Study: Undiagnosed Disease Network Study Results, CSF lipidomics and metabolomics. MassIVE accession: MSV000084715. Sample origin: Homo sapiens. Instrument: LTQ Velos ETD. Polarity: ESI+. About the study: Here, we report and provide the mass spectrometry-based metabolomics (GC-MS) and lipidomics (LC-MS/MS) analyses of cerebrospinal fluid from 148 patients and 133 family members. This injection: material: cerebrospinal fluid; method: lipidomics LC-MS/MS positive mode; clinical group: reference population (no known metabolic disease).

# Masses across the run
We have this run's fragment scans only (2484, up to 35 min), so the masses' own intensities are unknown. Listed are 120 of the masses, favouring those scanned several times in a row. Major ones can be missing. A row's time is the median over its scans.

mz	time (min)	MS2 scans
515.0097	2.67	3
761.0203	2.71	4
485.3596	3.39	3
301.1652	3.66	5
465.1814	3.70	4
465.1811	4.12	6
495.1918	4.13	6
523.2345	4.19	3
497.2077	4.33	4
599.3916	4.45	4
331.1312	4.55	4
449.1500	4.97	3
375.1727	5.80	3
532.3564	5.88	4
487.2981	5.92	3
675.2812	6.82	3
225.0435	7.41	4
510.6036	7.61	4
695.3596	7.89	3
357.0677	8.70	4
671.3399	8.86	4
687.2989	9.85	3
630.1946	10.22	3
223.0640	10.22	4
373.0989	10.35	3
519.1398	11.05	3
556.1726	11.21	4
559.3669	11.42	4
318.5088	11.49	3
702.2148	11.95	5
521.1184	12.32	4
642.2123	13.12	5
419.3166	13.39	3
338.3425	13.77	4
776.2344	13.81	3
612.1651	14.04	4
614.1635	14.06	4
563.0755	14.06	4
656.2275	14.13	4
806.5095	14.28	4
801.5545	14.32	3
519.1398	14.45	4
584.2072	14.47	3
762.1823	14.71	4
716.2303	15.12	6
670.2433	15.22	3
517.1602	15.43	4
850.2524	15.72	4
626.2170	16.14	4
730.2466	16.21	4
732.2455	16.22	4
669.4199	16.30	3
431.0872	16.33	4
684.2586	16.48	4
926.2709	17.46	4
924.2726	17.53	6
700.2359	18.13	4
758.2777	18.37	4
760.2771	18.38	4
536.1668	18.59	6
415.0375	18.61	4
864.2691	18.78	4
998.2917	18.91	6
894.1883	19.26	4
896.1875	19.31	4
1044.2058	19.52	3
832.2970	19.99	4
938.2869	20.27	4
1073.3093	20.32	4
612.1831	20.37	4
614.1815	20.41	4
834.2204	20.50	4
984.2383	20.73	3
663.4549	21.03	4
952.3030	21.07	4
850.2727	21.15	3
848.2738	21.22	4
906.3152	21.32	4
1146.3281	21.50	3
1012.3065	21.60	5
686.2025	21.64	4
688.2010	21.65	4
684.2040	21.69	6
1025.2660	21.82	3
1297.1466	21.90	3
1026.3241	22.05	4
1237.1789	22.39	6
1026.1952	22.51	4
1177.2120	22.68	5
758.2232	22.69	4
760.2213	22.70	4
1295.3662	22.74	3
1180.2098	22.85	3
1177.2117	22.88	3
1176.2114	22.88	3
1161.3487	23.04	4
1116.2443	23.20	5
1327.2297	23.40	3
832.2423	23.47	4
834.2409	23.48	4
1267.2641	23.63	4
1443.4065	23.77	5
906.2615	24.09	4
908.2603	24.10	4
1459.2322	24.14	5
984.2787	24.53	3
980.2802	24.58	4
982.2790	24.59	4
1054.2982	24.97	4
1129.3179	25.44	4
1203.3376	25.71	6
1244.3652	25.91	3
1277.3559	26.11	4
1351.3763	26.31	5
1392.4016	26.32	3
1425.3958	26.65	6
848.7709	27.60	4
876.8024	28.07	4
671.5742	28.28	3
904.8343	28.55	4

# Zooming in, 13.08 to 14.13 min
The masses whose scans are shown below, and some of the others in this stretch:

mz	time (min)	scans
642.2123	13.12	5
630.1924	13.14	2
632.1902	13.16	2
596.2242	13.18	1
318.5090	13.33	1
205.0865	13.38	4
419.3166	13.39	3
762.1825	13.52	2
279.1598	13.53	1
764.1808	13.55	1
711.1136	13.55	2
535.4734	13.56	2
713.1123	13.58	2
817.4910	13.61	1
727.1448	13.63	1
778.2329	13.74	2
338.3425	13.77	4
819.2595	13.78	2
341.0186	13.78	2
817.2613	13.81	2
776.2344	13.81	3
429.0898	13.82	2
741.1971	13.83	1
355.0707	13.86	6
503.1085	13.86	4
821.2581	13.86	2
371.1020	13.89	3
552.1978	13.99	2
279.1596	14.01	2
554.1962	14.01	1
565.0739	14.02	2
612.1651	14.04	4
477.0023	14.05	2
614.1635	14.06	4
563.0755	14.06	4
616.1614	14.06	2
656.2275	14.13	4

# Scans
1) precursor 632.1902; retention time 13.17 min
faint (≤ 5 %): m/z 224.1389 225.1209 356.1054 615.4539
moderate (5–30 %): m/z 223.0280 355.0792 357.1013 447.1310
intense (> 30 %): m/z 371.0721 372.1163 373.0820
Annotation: Likely siloxane background ion. This scan alone may not settle the call. (p = 0.93)

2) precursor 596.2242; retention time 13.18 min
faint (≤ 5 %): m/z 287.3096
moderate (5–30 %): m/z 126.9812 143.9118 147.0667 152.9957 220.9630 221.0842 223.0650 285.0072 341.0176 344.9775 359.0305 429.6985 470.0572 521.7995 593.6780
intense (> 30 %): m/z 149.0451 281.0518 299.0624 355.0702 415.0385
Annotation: By mass alone: 149.0451 C5H9O5+, 147.0667 C7H7N4+.

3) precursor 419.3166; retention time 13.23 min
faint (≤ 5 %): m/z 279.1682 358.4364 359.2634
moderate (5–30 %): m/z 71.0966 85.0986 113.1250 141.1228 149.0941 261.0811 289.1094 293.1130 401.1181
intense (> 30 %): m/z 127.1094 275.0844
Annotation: The ion is C26H43O4+. This scan alone may not settle the call. Some main peaks are unassigned, so the spectrum may be mixed.

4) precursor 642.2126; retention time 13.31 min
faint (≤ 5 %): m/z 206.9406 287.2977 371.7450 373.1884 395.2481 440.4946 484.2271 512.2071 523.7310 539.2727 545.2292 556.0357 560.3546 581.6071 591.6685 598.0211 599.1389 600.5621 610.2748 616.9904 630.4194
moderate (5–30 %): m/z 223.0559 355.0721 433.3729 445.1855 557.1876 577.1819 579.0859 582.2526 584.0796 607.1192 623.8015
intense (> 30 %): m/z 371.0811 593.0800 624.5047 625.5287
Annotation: Likely siloxane background ion. This scan alone may not settle the call. (p = 0.93)

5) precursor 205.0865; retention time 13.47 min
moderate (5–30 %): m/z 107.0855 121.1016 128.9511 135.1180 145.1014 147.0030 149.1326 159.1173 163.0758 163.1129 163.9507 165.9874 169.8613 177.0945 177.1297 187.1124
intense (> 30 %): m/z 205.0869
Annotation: Ion formula probably C12H13O3+. This scan alone may not settle the call.

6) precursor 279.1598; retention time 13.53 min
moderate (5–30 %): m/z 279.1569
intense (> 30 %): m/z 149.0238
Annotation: Likely formula C16H22O4 ([M+H]+, ion C16H23O4+). (p = 0.77). Likely class: Benzene and substituted derivatives.
Candidates for C16H22O4 [M+H]+, with the chance of each: Dibutyl phthalate, CCCCOC(=O)c1ccccc1C(=O)OCCCC: 0.27; Octyl hydrogen phthalate, CCCCCCCCOC(=O)c1ccccc1C(=O)O: 0.07; Diisobutyl phthalate, CC(C)COC(=O)c1ccccc1C(=O)OCC(C)C: 0.06; other: 0.60
Peaks: 279.1569: precursor; 149.0238: C8H5O3+

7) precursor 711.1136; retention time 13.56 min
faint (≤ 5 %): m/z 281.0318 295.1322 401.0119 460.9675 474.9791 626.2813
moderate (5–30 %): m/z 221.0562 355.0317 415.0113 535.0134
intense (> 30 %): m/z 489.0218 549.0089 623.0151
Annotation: Likely siloxane background ion. This scan alone may not settle the call. (p = 0.93)

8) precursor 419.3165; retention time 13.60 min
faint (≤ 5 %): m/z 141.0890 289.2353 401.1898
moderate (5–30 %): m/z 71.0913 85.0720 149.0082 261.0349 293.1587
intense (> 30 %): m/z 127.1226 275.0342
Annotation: Ion formula probably C26H43O4+. This scan alone may not settle the call. Some main peaks are unassigned, so the spectrum may be mixed.

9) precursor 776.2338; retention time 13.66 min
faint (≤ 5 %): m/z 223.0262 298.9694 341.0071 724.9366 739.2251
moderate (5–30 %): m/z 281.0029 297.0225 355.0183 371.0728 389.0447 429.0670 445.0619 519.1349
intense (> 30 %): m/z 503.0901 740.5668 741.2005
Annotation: Likely siloxane background ion. This scan alone may not settle the call. (p = 0.93)

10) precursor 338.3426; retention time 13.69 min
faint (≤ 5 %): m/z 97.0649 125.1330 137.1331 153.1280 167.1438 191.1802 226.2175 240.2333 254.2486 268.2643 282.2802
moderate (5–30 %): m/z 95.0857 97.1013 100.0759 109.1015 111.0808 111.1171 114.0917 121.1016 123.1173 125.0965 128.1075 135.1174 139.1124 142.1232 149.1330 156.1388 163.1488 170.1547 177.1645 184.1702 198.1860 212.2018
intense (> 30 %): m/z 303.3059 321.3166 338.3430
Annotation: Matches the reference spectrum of FA 22:1 amide: C22H43NO, ion [M+H]+. Class: fatty acid amide.
Peaks: 338.3430: precursor; 321.3166: C22H41O+ (loss of NH3); 303.3059: C22H39+ (loss of H2O + NH3); 282.2802: C18H36NO+ (loss of C4H8); 268.2643: C17H34NO+ (loss of C5H10); 254.2486: C16H32NO+ (loss of C6H12); 240.2333: C15H30NO+ (loss of C7H14); 226.2175: C14H28NO+; 212.2018: C13H26NO+; 198.1860: C12H24NO+; 184.1702: C11H22NO+; 177.1645: C13H21+; 170.1547: C10H20NO+; 167.1438: C11H19O+; 163.1488: C12H19+; 156.1388: C9H18NO+; 153.1280: C10H17O+; 149.1330: C11H17+; 142.1232: C8H16NO+; 139.1124: C9H15O+; 137.1331: C10H17+; 135.1174: C10H15+; 128.1075: C7H14NO+; 125.1330: C9H17+; 123.1173: C9H15+; 121.1016: C9H13+; 114.0917: C6H12NO+; 111.1171: C8H15+; 109.1015: C8H13+; 97.1013: C7H13+

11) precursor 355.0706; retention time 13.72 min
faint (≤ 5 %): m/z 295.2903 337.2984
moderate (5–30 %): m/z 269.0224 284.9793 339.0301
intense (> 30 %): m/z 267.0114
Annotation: Likely siloxane background ion. This scan alone may not settle the call. (p = 0.93)

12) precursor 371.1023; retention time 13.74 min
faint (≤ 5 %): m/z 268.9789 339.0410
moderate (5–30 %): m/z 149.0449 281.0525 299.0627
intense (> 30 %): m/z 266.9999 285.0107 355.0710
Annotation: Likely siloxane background ion. This scan alone may not settle the call. (p = 0.93)

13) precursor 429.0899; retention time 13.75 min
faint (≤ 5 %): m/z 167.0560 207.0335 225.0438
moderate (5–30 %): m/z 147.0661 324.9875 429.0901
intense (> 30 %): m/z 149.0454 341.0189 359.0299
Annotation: Likely siloxane background ion. (p = 0.95)

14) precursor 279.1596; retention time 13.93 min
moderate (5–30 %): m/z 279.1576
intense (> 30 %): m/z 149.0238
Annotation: Likely formula C16H22O4 ([M+H]+, ion C16H23O4+). (p = 0.96). Likely class: Benzene and substituted derivatives.
Peaks: 279.1576: precursor; 149.0238: C8H5O3+

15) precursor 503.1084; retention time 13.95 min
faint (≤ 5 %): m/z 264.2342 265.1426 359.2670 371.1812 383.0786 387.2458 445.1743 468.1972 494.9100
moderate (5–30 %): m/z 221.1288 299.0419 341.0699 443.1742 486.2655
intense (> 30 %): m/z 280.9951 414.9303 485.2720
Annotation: Likely siloxane background ion. This scan alone may not settle the call. (p = 0.93)

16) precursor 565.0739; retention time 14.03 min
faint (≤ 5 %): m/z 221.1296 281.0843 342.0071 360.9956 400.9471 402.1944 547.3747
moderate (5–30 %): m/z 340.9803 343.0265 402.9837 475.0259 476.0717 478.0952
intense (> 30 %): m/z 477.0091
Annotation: Likely siloxane background ion. This scan alone may not settle the call. (p = 0.93)

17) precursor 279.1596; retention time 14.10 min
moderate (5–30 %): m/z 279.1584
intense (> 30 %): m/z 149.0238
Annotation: Likely formula C16H22O4 ([M+H]+, ion C16H23O4+). (p = 0.79). Likely class: Benzene and substituted derivatives.
Candidates for C16H22O4 [M+H]+, with the chance of each: Dibutyl phthalate, CCCCOC(=O)c1ccccc1C(=O)OCCCC: 0.27; Diisobutyl phthalate, CC(C)COC(=O)c1ccccc1C(=O)OCC(C)C: 0.06; Octyl hydrogen phthalate, CCCCCCCCOC(=O)c1ccccc1C(=O)O: 0.06; other: 0.61
Peaks: 279.1584: precursor; 149.0238: C8H5O3+

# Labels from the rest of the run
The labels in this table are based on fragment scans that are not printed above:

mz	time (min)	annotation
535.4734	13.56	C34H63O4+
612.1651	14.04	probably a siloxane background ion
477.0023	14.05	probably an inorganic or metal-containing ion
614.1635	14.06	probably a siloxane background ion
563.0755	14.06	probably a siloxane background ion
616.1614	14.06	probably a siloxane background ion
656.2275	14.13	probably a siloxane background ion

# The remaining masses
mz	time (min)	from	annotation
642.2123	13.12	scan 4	probably a siloxane background ion
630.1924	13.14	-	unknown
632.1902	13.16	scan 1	probably a siloxane background ion
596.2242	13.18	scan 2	unknown
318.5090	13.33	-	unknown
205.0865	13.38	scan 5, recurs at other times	tentatively C12H13O3+ (perhaps background, or a peak's tail)
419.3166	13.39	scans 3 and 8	probably C26H43O4+ (the spectrum may be mixed)
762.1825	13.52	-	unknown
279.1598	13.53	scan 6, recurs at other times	probably C16H22O4 [M+H]+ (perhaps background, or a peak's tail)
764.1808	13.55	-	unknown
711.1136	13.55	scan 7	probably a siloxane background ion
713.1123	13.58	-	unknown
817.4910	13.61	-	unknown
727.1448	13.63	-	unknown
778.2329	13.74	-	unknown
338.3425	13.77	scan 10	putatively FA 22:1 amide, C22H43NO [M+H]+, usually a lab contaminant
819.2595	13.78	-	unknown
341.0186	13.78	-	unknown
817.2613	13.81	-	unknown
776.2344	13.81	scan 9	probably a siloxane background ion
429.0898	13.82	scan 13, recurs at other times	probably a siloxane background ion (perhaps background, or a peak's tail)
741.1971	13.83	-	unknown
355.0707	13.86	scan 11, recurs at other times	probably a siloxane background ion (perhaps background, or a peak's tail)
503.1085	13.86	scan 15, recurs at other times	probably a siloxane background ion (perhaps background, or a peak's tail)
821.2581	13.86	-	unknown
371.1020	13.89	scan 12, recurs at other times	probably a siloxane background ion (perhaps background, or a peak's tail)
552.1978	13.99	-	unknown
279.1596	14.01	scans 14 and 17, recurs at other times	probably C16H22O4 [M+H]+ (perhaps background, or a peak's tail)
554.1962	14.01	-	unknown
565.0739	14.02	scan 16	probably a siloxane background ion